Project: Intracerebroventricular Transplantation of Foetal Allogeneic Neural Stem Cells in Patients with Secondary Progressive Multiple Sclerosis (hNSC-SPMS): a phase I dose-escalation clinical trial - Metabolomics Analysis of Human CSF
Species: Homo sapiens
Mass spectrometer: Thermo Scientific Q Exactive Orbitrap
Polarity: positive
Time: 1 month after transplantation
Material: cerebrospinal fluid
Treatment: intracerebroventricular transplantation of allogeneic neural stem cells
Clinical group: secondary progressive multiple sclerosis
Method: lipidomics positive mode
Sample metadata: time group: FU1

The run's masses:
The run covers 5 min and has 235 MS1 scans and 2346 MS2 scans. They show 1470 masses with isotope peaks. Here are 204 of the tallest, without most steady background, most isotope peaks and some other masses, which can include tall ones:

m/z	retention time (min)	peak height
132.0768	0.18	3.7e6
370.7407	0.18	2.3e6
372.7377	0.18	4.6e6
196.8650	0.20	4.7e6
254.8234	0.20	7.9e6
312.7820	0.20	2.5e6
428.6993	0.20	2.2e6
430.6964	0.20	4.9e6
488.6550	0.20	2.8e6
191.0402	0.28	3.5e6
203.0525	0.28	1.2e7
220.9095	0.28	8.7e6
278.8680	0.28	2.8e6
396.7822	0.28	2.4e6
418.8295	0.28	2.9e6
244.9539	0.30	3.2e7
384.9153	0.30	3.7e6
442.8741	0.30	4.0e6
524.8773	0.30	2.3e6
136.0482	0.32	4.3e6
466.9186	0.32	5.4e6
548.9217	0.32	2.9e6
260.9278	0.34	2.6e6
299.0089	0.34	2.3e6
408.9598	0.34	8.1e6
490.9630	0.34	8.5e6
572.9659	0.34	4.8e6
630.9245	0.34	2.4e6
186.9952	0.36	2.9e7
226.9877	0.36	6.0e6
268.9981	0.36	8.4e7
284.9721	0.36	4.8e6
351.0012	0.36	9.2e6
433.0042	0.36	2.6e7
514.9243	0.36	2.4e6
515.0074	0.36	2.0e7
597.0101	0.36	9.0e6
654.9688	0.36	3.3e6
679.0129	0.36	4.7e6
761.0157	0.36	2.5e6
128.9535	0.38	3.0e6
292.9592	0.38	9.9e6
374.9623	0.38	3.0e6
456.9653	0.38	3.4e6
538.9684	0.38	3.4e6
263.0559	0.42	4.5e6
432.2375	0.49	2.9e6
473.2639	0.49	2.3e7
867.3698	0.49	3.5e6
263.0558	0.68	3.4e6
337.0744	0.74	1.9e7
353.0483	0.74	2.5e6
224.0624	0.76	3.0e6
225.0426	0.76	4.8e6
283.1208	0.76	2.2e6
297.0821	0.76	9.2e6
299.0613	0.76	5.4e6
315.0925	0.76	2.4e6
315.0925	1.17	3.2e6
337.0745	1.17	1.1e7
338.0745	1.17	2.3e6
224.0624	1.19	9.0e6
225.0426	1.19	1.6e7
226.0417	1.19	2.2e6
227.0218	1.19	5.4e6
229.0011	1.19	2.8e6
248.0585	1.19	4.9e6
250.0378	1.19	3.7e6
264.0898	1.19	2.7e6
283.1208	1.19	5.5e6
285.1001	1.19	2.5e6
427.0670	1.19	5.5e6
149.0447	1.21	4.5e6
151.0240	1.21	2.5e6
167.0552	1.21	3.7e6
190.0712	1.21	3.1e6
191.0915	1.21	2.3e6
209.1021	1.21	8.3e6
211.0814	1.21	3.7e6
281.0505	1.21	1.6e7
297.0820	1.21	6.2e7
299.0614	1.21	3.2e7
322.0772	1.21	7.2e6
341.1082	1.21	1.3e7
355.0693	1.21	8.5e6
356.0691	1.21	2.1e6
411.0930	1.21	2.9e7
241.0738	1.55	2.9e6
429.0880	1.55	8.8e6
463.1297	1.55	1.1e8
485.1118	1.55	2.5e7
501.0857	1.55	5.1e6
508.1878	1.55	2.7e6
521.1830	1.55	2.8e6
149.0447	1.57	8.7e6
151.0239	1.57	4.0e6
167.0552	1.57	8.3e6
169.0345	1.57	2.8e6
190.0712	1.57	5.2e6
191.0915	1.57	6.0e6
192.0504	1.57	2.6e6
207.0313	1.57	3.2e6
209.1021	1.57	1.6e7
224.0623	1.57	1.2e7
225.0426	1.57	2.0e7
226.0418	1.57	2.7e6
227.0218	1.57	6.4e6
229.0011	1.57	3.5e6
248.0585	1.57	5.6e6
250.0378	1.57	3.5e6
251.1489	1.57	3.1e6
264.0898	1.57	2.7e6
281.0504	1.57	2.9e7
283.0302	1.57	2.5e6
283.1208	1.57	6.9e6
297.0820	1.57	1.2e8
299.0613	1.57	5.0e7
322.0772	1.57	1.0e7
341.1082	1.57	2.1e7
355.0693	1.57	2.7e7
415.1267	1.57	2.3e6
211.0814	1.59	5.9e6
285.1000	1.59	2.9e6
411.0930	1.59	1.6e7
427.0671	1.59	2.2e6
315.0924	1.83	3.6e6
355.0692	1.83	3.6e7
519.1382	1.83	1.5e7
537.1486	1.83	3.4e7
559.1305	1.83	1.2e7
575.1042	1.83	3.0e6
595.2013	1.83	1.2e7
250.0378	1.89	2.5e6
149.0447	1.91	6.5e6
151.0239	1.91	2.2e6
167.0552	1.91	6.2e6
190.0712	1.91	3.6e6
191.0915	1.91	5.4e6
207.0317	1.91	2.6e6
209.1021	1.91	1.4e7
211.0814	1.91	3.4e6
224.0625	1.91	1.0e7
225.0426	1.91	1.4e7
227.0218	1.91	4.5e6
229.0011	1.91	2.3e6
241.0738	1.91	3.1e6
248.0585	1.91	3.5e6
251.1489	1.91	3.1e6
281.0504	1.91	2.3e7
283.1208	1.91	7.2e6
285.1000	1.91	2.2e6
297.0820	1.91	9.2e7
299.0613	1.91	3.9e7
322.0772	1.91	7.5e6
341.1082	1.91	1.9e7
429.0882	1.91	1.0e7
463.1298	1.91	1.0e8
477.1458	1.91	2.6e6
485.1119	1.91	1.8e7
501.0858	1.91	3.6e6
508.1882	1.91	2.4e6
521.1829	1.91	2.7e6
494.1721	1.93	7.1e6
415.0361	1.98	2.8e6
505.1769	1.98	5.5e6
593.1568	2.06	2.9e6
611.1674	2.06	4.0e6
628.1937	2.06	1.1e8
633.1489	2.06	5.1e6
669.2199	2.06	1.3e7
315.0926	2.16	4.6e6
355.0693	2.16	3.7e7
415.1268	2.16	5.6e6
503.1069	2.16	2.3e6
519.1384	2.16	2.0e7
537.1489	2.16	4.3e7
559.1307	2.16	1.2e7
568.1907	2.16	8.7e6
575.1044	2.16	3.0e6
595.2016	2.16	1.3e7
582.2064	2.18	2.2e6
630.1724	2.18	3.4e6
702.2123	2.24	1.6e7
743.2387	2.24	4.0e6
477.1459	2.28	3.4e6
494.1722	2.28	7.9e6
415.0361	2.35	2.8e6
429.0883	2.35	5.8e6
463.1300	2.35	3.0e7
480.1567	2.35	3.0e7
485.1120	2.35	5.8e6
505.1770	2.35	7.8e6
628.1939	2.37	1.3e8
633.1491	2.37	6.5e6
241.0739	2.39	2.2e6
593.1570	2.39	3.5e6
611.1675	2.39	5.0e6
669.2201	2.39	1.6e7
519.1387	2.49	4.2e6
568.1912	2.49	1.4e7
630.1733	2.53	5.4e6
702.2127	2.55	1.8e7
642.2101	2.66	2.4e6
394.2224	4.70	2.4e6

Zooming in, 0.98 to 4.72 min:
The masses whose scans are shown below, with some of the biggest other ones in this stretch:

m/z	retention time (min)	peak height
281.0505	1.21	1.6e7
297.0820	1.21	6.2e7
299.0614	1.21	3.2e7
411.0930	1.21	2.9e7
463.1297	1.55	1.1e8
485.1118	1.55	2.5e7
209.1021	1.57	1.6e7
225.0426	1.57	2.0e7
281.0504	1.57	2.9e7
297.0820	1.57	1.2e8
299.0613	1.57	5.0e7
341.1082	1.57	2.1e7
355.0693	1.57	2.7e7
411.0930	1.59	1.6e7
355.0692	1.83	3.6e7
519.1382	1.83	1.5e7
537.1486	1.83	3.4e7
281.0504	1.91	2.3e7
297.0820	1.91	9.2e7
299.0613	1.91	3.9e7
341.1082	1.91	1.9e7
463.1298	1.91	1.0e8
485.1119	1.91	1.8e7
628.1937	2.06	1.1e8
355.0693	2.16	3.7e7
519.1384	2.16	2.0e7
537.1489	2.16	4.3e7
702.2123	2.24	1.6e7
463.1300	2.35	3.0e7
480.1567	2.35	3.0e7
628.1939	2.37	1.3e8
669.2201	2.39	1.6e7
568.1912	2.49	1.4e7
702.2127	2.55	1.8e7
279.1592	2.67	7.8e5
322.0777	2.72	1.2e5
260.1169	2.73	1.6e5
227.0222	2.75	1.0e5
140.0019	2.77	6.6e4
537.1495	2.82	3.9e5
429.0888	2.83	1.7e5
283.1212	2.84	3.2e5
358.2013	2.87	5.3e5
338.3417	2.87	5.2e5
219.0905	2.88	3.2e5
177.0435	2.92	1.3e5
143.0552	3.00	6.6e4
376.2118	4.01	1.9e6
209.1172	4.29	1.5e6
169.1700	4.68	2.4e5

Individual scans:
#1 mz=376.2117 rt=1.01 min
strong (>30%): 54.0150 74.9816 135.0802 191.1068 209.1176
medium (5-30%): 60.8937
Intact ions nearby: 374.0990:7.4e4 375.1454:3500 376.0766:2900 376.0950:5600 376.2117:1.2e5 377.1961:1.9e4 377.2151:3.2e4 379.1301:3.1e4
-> [M+NH4]+ of C21H26O5: Bisphenol A (2,3-dihydroxypropyl) glycidyl ether, CC(C)(c1ccc(OCC(O)CO)cc1)c1ccc(OCC2CO2)cc1, or an isomer much like it. Class: Benzene and substituted derivatives.
Possible structures for C21H26O5 [M+NH4]+ (probability):
  Bisphenol A (2,3-dihydroxypropyl) glycidyl ether, CC(C)(c1ccc(OCC(O)CO)cc1)c1ccc(OCC2CO2)cc1, p=28%
  something else, p=72%
Peaks:
  209.1176: C12H17O3+
  191.1068: C12H15O2+
  135.0802: C9H11O+

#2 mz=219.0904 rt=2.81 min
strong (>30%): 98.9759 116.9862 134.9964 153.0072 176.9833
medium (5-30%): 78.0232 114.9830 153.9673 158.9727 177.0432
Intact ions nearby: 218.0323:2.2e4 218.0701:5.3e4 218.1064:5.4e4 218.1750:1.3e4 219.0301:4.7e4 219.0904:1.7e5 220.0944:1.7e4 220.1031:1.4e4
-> Reads as calcium adduct ion (CaC8H19O4+).

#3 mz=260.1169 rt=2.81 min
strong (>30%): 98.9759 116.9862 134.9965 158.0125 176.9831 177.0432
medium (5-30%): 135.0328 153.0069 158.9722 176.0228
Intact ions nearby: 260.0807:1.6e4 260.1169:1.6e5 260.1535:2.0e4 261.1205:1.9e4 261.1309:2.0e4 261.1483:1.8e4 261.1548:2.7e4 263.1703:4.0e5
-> Reads as calcium adduct ion (CaC10H22NO4+).

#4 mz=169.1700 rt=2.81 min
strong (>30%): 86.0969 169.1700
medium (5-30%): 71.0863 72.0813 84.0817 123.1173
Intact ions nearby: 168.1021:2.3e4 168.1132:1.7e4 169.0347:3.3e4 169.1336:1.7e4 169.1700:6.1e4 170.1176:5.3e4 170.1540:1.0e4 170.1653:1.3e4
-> C10H21N2+; most likely C10H20N2 as [M+H]+. No structure assigned. The spectrum may be mixed.
Peaks:
  169.1700: precursor
  123.1173: C9H15+ (CH6N2 lost)
  86.0969: C5H12N+ (C5H9N lost)
  84.0817: C5H10N+ (C5H11N lost)
  72.0813: C4H10N+ (C6H11N lost)
  71.0863: C5H11+ (C5H10N2 lost)

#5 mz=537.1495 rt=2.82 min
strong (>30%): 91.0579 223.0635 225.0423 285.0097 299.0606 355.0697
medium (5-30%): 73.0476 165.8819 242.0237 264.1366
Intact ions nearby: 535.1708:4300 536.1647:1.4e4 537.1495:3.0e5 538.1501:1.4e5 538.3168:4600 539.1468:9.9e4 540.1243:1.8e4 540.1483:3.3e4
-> Likely siloxane background ion.

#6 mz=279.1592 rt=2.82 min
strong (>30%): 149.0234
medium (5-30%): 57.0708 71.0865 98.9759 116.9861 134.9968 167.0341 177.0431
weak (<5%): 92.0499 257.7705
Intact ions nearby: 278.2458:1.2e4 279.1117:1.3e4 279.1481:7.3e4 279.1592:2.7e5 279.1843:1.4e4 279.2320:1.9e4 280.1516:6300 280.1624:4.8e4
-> [M+H]+ of C16H22O4; best candidate, uncertain: MEHP, CCCCC(CC)COC(=O)c1ccccc1C(=O)O.
Possible structures for C16H22O4 [M+H]+ (probability):
  MEHP, CCCCC(CC)COC(=O)c1ccccc1C(=O)O, p=55%
  Dibutyl phthalate, CCCCOC(=O)c1ccccc1C(=O)OCCCC, p=8%
  Octyl hydrogen phthalate, CCCCCCCCOC(=O)c1ccccc1C(=O)O, p=6%
  Diisobutyl phthalate, CC(C)COC(=O)c1ccccc1C(=O)OCC(C)C, p=4%
  something else, p=27%
Peaks:
  167.0341: C8H7O4+
  149.0234: C8H5O3+
  71.0865: C5H11+
  57.0708: C4H9+

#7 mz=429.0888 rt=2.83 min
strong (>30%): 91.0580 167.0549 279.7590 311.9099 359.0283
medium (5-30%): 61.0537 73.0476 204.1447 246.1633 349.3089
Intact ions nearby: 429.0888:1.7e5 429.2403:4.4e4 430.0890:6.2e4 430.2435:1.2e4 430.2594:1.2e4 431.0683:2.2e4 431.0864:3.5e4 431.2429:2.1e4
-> Likely siloxane background ion. A better scan would help confirm this.

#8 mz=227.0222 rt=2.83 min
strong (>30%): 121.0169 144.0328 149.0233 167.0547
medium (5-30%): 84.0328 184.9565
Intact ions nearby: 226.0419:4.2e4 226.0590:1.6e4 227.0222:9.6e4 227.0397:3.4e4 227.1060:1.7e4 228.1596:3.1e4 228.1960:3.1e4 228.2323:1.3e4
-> Likely siloxane background ion. The spectrum may be mixed.

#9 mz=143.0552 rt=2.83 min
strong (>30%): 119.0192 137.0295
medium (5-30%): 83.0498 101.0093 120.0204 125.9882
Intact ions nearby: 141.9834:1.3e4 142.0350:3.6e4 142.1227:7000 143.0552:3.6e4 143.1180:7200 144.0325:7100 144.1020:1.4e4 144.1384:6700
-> Reads as magnesium adduct ion (MgC5H11O3+).

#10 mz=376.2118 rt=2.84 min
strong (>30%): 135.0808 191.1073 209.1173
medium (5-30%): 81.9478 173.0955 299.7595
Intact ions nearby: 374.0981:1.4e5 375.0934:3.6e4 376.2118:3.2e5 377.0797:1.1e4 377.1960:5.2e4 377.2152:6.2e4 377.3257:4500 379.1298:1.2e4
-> Likely Bisphenol A (2,3-dihydroxypropyl) glycidyl ether, CC(C)(c1ccc(OCC(O)CO)cc1)c1ccc(OCC2CO2)cc1 (C21H26O5, [M+NH4]+).
Possible structures for C21H26O5 [M+NH4]+ (probability):
  Bisphenol A (2,3-dihydroxypropyl) glycidyl ether, CC(C)(c1ccc(OCC(O)CO)cc1)c1ccc(OCC2CO2)cc1, p=87%
  something else, p=13%
Peaks:
  209.1173: C12H17O3+ (*C(C)(C)c1ccc(OCC(O)CO)cc1)
  191.1073: C12H15O2+ (*C(C)(C)c1ccc(OCC2CO2)cc1)
  135.0808: C9H11O+

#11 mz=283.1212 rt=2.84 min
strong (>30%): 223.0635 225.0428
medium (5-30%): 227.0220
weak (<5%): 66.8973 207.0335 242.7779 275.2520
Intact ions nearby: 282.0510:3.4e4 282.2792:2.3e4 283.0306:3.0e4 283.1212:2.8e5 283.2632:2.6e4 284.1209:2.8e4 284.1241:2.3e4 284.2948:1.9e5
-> Likely siloxane background ion.

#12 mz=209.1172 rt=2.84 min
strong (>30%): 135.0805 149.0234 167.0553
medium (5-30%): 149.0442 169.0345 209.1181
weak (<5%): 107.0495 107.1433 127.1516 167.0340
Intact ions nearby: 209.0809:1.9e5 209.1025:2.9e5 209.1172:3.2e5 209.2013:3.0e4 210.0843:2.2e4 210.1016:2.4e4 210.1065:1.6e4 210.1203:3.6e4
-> Composition C12H17O3+; not identified further. Possibly formed in the source. Much of the strong signal is not assigned to this ion. The spectrum may be mixed.

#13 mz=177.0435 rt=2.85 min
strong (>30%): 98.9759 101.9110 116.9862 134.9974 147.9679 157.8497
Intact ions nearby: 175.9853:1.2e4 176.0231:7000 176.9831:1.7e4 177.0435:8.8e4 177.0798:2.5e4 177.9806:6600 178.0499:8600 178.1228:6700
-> Reads as calcium adduct ion (CaC5H13O4+).

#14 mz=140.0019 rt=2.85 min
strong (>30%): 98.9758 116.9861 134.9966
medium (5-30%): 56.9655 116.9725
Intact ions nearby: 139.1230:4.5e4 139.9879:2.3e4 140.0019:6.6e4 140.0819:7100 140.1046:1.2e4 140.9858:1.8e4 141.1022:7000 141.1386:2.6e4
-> Likely inorganic or metal-containing ion.

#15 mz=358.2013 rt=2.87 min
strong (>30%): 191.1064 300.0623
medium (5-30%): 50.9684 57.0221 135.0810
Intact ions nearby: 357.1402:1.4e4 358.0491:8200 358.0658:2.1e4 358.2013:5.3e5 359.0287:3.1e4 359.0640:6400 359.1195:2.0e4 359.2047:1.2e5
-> [M+NH4]+ of C21H24O4; a weak lead is Bisphenol A diglycidyl ether, CC(C)(c1ccc(OCC2CO2)cc1)c1ccc(OCC2CO2)cc1 or something close to it.
Possible structures for C21H24O4 [M+NH4]+ (probability):
  Bisphenol A diglycidyl ether, CC(C)(c1ccc(OCC2CO2)cc1)c1ccc(OCC2CO2)cc1, p=49%
  something else, p=51%
Peaks:
  191.1064: C12H15O2+
  135.0810: C9H11O+

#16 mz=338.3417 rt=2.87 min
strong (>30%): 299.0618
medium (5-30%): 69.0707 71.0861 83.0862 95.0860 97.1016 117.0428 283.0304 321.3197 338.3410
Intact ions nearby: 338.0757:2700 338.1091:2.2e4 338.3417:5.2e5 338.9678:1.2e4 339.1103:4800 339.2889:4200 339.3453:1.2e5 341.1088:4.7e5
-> Best ion formula, uncertain: C22H44NO+. A better scan would help confirm this. Much of the strong signal is not assigned to this ion.

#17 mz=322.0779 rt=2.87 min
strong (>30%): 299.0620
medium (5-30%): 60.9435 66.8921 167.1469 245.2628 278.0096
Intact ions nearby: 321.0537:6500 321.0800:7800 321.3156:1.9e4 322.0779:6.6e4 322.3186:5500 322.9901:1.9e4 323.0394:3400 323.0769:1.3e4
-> Likely siloxane background ion. A better scan would help confirm this.

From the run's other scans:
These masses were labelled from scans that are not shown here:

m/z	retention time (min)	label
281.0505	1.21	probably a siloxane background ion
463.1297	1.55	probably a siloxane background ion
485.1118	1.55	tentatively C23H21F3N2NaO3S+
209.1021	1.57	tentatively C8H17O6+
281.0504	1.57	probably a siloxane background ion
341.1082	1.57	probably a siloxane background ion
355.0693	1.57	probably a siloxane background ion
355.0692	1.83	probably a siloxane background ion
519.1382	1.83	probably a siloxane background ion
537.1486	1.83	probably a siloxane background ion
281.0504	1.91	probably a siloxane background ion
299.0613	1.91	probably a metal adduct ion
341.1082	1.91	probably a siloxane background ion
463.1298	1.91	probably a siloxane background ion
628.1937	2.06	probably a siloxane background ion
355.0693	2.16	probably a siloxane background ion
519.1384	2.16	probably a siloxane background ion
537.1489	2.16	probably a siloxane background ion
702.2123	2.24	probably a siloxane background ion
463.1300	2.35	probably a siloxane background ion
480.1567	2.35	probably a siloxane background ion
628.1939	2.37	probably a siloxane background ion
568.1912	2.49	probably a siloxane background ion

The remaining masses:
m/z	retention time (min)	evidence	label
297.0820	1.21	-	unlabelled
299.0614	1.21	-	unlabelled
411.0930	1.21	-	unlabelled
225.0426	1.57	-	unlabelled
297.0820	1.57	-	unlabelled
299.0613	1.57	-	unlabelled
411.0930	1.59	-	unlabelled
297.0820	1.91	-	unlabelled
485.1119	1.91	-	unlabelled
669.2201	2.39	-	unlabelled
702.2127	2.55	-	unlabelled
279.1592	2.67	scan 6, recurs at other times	tentatively MEHP, C16H22O4 [M+H]+, usually a lab contaminant (perhaps background, or a peak's tail)
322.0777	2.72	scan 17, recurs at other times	probably a siloxane background ion (perhaps background, or a peak's tail)
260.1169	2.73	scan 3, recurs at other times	probably a calcium adduct ion (perhaps background, or a peak's tail)
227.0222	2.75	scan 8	probably a siloxane background ion
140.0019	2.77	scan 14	probably an inorganic or metal-containing ion
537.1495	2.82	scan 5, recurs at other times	probably a siloxane background ion (perhaps background, or a peak's tail)
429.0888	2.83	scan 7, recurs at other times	probably a siloxane background ion (perhaps background, or a peak's tail)
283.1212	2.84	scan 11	probably a siloxane background ion
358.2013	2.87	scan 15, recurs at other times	tentatively Bisphenol A diglycidyl ether or an isomer, C21H24O4 [M+NH4]+, usually a lab contaminant (perhaps background, or a peak's tail)
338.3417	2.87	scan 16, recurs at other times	tentatively C22H44NO+ (the spectrum may be mixed) (perhaps background, or a peak's tail)
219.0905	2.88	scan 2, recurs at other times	probably a calcium adduct ion (perhaps background, or a peak's tail)
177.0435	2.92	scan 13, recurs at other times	probably a calcium adduct ion (perhaps background, or a peak's tail)
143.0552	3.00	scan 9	probably a magnesium adduct ion
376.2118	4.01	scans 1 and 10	Bisphenol A (2,3-dihydroxypropyl) glycidyl ether or an isomer, C21H26O5 [M+NH4]+, usually a lab contaminant
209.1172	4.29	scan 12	probably C12H17O3+ (the spectrum may be mixed)
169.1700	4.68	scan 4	probably C10H20N2 [M+H]+ (the spectrum may be mixed)